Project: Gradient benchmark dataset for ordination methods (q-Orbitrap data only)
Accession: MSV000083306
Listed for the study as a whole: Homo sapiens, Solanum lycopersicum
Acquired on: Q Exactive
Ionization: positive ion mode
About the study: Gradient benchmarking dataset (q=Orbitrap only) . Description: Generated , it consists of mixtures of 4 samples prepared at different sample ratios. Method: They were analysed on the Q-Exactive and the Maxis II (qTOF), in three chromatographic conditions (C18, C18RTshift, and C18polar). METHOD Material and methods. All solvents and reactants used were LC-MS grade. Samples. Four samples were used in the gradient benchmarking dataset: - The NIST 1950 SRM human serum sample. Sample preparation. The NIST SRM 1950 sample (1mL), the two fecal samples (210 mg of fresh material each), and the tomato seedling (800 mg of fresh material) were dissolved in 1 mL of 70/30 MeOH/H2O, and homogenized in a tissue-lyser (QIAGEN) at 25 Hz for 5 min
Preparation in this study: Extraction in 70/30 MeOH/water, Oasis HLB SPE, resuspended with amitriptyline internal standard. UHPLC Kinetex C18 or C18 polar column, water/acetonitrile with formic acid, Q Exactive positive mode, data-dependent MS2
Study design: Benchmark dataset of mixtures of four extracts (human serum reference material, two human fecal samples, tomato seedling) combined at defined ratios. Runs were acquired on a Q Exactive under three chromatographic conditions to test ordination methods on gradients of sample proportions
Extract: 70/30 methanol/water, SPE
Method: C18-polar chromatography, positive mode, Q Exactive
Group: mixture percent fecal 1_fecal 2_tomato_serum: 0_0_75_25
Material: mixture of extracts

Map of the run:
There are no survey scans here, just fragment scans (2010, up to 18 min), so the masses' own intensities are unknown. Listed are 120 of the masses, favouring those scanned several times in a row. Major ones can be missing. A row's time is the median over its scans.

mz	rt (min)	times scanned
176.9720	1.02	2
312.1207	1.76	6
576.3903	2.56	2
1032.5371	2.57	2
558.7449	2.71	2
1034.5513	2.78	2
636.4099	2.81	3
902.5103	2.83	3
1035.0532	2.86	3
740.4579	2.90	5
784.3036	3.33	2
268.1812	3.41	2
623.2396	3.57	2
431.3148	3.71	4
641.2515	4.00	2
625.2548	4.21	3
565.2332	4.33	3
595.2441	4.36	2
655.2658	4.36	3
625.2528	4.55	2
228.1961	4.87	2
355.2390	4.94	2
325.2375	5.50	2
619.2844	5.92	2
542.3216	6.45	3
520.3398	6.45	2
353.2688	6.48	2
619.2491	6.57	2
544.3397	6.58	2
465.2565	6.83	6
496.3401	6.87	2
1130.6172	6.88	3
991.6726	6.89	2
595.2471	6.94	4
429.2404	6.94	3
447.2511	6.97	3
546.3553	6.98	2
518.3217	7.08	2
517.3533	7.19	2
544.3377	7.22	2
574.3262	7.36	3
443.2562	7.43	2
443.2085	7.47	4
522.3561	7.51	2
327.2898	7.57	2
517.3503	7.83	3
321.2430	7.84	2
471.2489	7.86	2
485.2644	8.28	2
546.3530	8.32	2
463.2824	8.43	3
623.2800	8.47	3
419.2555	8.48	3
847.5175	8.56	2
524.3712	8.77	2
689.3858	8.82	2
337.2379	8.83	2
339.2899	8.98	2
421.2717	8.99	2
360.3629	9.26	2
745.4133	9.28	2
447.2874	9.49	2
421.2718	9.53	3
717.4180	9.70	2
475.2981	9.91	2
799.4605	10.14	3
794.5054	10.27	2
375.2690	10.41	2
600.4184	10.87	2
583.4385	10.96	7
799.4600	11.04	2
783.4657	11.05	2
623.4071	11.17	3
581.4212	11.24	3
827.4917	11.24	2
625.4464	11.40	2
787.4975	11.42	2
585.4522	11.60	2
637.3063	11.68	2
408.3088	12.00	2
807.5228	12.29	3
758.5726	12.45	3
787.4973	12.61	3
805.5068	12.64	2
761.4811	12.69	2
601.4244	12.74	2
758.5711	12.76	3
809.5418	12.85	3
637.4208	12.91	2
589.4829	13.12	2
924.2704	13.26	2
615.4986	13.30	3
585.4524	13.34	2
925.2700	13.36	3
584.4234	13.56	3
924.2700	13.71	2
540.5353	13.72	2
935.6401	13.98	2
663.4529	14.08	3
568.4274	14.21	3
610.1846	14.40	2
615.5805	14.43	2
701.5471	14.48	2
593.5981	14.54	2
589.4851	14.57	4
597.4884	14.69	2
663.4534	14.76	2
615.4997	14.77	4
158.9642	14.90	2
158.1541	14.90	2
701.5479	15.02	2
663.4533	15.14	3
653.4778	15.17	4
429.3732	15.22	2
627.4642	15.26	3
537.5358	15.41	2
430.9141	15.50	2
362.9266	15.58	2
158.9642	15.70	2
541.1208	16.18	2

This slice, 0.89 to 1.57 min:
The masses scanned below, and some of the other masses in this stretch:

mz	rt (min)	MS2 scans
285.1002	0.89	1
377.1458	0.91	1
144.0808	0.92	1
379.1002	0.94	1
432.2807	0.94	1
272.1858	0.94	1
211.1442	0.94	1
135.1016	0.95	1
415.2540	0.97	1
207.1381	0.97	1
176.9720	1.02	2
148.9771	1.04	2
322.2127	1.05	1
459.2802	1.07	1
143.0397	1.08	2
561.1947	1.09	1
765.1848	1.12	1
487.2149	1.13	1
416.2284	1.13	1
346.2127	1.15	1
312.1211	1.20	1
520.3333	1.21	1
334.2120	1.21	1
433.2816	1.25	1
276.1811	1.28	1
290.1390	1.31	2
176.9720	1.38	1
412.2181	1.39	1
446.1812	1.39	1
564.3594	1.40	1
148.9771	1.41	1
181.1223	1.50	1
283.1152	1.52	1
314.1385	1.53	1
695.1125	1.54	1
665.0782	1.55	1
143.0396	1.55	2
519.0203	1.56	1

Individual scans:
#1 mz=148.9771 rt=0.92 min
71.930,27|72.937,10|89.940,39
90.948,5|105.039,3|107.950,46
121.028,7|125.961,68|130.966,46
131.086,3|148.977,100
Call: Reads as inorganic or metal-containing ion.

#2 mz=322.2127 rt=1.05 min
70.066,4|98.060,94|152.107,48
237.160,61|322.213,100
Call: Ion C17H28N3O3+, likely [M+H]+ of C17H27N3O3; structure open.
Assigned peaks:
- 70.066 C4H8N+
- 98.060 C5H8NO+
- 152.107 C9H14NO+ (C8H14N2O2 lost)
- 237.160 C13H21N2O2+ (C4H7NO lost)
- 322.213 C17H28N3O3+ (precursor)

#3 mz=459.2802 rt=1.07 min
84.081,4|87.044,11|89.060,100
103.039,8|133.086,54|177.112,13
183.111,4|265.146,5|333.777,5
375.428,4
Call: Likely decaethylene glycol, OCCOCCOCCOCCOCCOCCOCCOCCOCCOCCO (C20H42O11, [M+H]+). Likely class: Organooxygen compounds.
Assigned peaks:
- 87.044 C4H7O2+
- 89.060 C4H9O2+
- 103.039 C4H7O3+
- 133.086 C6H13O3+
- 177.112 C8H17O4+
Chance of each structure for C20H42O11 [M+H]+:
- decaethylene glycol, OCCOCCOCCOCCOCCOCCOCCOCCOCCOCCO (0.90)
- other (0.10)

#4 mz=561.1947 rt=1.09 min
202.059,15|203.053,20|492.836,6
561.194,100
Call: Ion C26H34NaO12+, likely [M+Na]+ of C26H34O12; structure open.
Assigned peaks:
- 202.059 C10H11NaO3+•
- 203.053 C6H12NaO6+
- 561.194 C26H34NaO12+ (precursor)
Chance of each structure for C26H34O12 [M+Na]+:
- Tanegoside (Not validated), COc1cc(C2OCC(C(OC3OC(CO)C(O)C(O)C3O)c3ccc(O)c(OC)c3)C2CO)ccc1O (0.24)
- other (0.76)

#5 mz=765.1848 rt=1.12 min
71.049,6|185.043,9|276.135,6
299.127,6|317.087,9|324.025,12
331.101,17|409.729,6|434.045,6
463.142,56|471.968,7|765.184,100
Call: Ion C32H38NaO20+, likely [M+Na]+ of C32H38O20; structure open.
Assigned peaks:
- 71.049 C4H7O+
- 317.087 C13H17O9+
- 324.025 C15H9NaO7+•
- 331.101 C12H20NaO9+
- 434.045 C17H15NaO12+•
- 463.142 C17H28NaO13+
- 765.184 C32H38NaO20+ (precursor)
Chance of each structure for C32H38O20 [M+Na]+:
- CC1OC(OCC2OC(Oc3c(-c4ccc(O)c(O)c4)oc4cc(O)cc(O)c4c3=O)C(OC3OCC(O)(CO)C3O)C(O)C2O)C(O)C(O)C1O (0.15)
- CC1OC(OCC2OC(Oc3c(-c4ccc(O)c(O)c4)oc4cc(O)cc(O)c4c3=O)C(O)C(OC3OCC(O)(CO)C3O)C2O)C(O)C(O)C1O (0.12)
- quercetin 3-(2G-xylosylrutinoside), CC1OC(OCC2OC(Oc3c(-c4ccc(O)c(O)c4)oc4cc(O)cc(O)c4c3=O)C(OC3OCC(O)C(O)C3O)C(O)C2O)C(O)C(O)C1O (0.07)
- other (0.66)

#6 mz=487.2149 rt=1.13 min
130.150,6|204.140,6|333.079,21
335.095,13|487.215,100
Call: Ion C21H36NaO11+, likely [M+Na]+ of C21H36O11; structure open. Likely class: Fatty Acyls.
Assigned peaks:
- 333.079 C11H18NaO10+ (C10H18O lost)
- 335.095 C11H20NaO10+ (C10H16O lost)
- 487.215 C21H36NaO11+ (precursor)
Chance of each structure for C21H36O11 [M+Na]+:
- C=CC(C)(CCC=C(C)CO)OC1OC(COC2OCC(O)C(O)C2O)C(O)C(O)C1O (0.33)
- C=CC(C)(CCC=C(C)CO)OC1OC(COC2OCC(O)(CO)C2O)C(O)C(O)C1O (0.08)
- other (0.59)

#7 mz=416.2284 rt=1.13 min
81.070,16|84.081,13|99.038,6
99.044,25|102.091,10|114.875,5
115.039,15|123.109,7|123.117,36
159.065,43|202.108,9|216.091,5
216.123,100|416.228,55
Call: Ion C20H34NO8+, likely [M+H]+ of C20H33NO8; structure open.
Assigned peaks:
- 81.070 C6H9+
- 84.081 C5H10N+
- 99.044 C5H7O2+
- 102.091 C5H12NO+
- 115.039 C5H7O3+
- 123.117 C9H15+
- 159.065 C7H11O4+
- 202.108 C9H16NO4+
- 216.123 C10H18NO4+
- 416.228 C20H34NO8+ (precursor)
Chance of each structure for C20H33NO8 [M+H]+:
- COC(=O)CCC(=O)OCCN1C(C)(C)CC(OC(=O)CCC(=O)O)CC1(C)C (in silico) (0.18)
- other (0.82)

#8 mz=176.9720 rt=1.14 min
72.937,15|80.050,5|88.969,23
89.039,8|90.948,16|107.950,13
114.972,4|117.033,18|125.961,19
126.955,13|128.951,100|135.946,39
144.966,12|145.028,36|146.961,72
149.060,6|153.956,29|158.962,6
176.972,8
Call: Reads as inorganic or metal-containing ion.

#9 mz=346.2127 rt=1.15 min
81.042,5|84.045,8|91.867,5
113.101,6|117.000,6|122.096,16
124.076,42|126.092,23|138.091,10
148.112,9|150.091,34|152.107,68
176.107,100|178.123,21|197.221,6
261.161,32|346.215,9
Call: Tentative composition C19H28N3O3+.
Assigned peaks:
- 84.045 C4H6NO+
- 122.096 C8H12N+
- 124.076 C7H10NO+
- 126.092 C7H12NO+
- 138.091 C8H12NO+
- 148.112 C10H14N+ (C9H14N2O3 lost)
- 150.091 C9H12NO+ (C10H16N2O2 lost)
- 152.107 C9H14NO+ (C10H14N2O2 lost)
- 176.107 C11H14NO+ (C8H14N2O2 lost)
- 178.123 C11H16NO+ (C8H12N2O2 lost)
- 261.161 C15H21N2O2+ (C4H7NO lost)
- 346.215 C19H28N3O3+ (precursor)

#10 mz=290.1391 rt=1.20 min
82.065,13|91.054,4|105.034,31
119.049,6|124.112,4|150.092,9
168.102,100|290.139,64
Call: Level 2: Benzoylecgonine | C16H19NO4 | [M+H]+ | CN1C2CCC1C(C(=O)O)C(OC(=O)c1ccccc1)C2.
Assigned peaks:
- 82.065 C5H8N+
- 91.054 C7H7+ (C9H13NO4 lost)
- 105.034 C7H5O+ benzoyl
- 119.049 C8H7O+ (C8H13NO3 lost)
- 124.112 C8H14N+ (C8H6O4 lost)
- 150.092 C9H12NO+ (C7H8O3 lost)
- 168.102 C9H14NO2+ (C7H6O2 lost)
- 290.139 C16H20NO4+ (precursor)

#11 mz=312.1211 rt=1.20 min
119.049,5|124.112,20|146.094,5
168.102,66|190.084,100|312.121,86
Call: Best structure, with high confidence: Benzoylecgonine, CN1C2CCC1C(C(=O)O)C(OC(=O)c1ccccc1)C2 (C16H19NO4, [M+Na]+). Likely class: Benzene and substituted derivatives.
Assigned peaks:
- 119.049 C8H7O+ (C8H12NNaO3 lost)
- 124.112 C8H14N+ (C8H5NaO4 lost)
- 146.094 C8H13NNa+ (C8H6O4 lost)
- 168.102 C9H14NO2+ (C7H5NaO2 lost)
- 190.084 C9H13NNaO2+ (C7H6O2 lost)
- 312.121 C16H19NNaO4+ (precursor)
Chance of each structure for C16H19NO4 [M+Na]+:
- Benzoylecgonine, CN1C2CCC1C(C(=O)O)C(OC(=O)c1ccccc1)C2 (0.92)
- other (0.08)

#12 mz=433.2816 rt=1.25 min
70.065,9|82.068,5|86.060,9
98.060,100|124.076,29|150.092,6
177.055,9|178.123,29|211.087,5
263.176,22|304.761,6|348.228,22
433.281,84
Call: [M+H]+ of C23H36N4O4; a weak lead is O=C1CCCN1CCC(CC(CCN1CCCC1=O)N1CCCC1=O)N1CCCC1=O or something close to it.
Assigned peaks:
- 70.065 C4H8N+
- 86.060 C4H8NO+
- 98.060 C5H8NO+
- 124.076 C7H10NO+
- 150.092 C9H12NO+
- 177.055 C10H9O3+
- 178.123 C11H16NO+
- 211.087 C13H11N2O+
- 263.176 C15H23N2O2+ (C8H14N2O2 lost)
- 348.228 C19H30N3O3+ (C4H7NO lost)
- 433.281 C23H37N4O4+ (precursor)
Chance of each structure for C23H36N4O4 [M+H]+:
- O=C1CCCN1CCC(CC(CCN1CCCC1=O)N1CCCC1=O)N1CCCC1=O (0.40)
- other (0.60)

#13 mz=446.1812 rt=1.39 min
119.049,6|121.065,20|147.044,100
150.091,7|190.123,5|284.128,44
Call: The ion is C23H28NO8+. Likely class: Organooxygen compounds.
Assigned peaks:
- 119.049 C8H7O+
- 121.065 C8H9O+
- 147.044 C9H7O2+
- 150.091 C9H12NO+
- 190.123 C12H16NO+
- 284.128 C17H18NO3+ (C6H10O5 lost)

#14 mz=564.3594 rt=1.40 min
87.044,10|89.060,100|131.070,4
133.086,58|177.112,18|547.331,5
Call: Neutral formula C24H50O13 ([M+NH4]+); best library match dodecaethylene glycol, SMILES OCCOCCOCCOCCOCCOCCOCCOCCOCCOCCOCCOCCO. Class: Organooxygen compounds.
Assigned peaks:
- 87.044 C4H7O2+
- 89.060 C4H9O2+
- 131.070 C6H11O3+
- 133.086 C6H13O3+
- 177.112 C8H17O4+

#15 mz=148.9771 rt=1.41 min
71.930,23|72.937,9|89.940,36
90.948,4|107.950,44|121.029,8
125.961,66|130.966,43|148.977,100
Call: Reads as inorganic or metal-containing ion.

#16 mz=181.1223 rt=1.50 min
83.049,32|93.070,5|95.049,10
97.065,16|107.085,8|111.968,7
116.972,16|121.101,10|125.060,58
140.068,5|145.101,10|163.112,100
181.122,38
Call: Ion C11H17O2+, likely [M+H]+ of C11H16O2; structure open.
Assigned peaks:
- 83.049 C5H7O+ (C6H10O lost)
- 93.070 C7H9+ (C4H8O2 lost)
- 95.049 C6H7O+ (C5H10O lost)
- 97.065 C6H9O+ (C5H8O lost)
- 107.085 C8H11+ (C3H6O2 lost)
- 125.060 C7H9O2+ (C4H8 lost)
- 145.101 C11H13+ (2 H2O lost)
- 163.112 C11H15O+ (H2O lost)
- 181.122 C11H17O2+ (precursor)
Chance of each structure for C11H16O2 [M+H]+:
- 3-methyl-1-(7-oxabicyclo[2.2.1]heptan-2-yl)but-2-en-1-one, CC(C)=CC(=O)C1CC2CCC1O2 (0.06)
- 2,2-dimethyl-5,6,7,8-tetrahydro-3H-chromen-4-one, CC1(C)CC(=O)C2=C(CCCC2)O1 (0.06)
- CC(C)=CC(=O)CC1CCCC1=O (in silico) (0.03)
- other (0.85)

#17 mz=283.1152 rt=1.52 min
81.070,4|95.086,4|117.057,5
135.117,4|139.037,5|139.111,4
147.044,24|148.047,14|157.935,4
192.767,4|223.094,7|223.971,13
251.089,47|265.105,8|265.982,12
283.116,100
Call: Tentative composition C12H20NaO6+.
Assigned peaks:
- 81.070 C6H9+
- 95.086 C7H11+ (C5H9NaO6 lost)
- 135.117 C10H15+ (C2H5NaO6 lost)
- 139.037 C5H8NaO3+ (C7H12O3 lost)
- 139.111 C9H15O+ (C3H5NaO5 lost)
- 147.044 C9H7O2+
- 223.094 C10H16NaO4+ (C2H4O2 lost)
- 251.089 C11H16NaO5+ (CH4O lost)
- 265.105 C12H18NaO5+ (H2O lost)
- 283.116 C12H20NaO6+ (precursor)

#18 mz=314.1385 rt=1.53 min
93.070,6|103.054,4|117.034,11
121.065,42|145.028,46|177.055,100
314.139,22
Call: [M+H]+ of feruloyltyramine (C18H19NO4); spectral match. COc1cc(C=CC(=O)NCCc2ccc(O)cc2)ccc1O.
Assigned peaks:
- 93.070 C7H9+
- 103.054 C8H7+
- 117.034 C8H5O+ (C10H15NO3 lost)
- 121.065 C8H9O+ (C10H11NO3 lost)
- 145.028 C9H5O2+ (C9H15NO2 lost)
- 177.055 C10H9O3+ feruloyl acylium
- 314.139 C18H20NO4+ (precursor)

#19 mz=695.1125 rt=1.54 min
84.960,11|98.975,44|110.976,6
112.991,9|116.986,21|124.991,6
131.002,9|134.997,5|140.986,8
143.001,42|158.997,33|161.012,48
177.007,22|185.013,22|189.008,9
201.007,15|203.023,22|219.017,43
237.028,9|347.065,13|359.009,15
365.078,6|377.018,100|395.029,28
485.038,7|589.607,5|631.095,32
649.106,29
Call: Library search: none. No formula scored well. Precursor loses CH2O2 to 649.106, CH2O2 + H2O to 631.095.

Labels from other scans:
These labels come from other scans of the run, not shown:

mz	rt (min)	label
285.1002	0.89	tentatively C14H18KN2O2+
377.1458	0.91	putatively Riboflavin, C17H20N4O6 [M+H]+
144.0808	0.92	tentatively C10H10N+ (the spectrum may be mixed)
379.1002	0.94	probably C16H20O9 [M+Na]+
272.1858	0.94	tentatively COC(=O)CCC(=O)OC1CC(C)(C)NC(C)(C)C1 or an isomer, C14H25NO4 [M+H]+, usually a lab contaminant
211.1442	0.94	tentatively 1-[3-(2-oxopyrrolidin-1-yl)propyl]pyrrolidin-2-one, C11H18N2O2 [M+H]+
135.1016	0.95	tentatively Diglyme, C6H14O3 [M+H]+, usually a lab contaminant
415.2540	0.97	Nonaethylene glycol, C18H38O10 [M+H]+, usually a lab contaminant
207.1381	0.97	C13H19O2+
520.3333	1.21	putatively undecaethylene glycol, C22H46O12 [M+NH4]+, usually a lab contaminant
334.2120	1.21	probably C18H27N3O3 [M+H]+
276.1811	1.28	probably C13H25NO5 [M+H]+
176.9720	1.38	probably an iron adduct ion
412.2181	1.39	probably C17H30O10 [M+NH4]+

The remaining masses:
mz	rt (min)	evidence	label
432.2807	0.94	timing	probably [M+NH4]+ of the molecule that gives 415.2540 (Nonaethylene glycol), usually a lab contaminant
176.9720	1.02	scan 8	probably an inorganic or metal-containing ion
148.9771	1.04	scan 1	probably an inorganic or metal-containing ion
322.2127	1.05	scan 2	probably C17H27N3O3 [M+H]+
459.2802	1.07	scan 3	likely decaethylene glycol, C20H42O11 [M+H]+, usually a lab contaminant
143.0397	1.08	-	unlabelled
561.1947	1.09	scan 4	probably C26H34O12 [M+Na]+
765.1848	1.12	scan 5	probably C32H38O20 [M+Na]+
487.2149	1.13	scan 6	probably C21H36O11 [M+Na]+
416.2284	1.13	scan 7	probably C20H33NO8 [M+H]+
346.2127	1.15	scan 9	tentatively C19H28N3O3+
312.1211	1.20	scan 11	Benzoylecgonine, C16H19NO4 [M+Na]+
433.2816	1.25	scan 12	tentatively O=C1CCCN1CCC(CC(CCN1CCCC1=O)N1CCCC1=O)N1CCCC1=O or an isomer, C23H36N4O4 [M+H]+, usually a lab contaminant
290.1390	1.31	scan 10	putatively Benzoylecgonine, C16H19NO4 [M+H]+
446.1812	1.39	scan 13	C23H28NO8+
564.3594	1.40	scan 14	putatively dodecaethylene glycol, C24H50O13 [M+NH4]+, usually a lab contaminant
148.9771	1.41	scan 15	probably an inorganic or metal-containing ion
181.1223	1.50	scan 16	probably C11H16O2 [M+H]+
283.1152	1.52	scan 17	tentatively C12H20NaO6+
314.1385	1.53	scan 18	putatively feruloyltyramine, C18H19NO4 [M+H]+
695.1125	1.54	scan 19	unlabelled
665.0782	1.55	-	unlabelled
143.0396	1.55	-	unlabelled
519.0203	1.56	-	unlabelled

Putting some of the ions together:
- At 0.97 min, 2 masses probably come from one molecule, Nonaethylene glycol (C18H38O10), usually a lab contaminant: 415.2540 [M+H]+ and 432.2807 [M+NH4]+.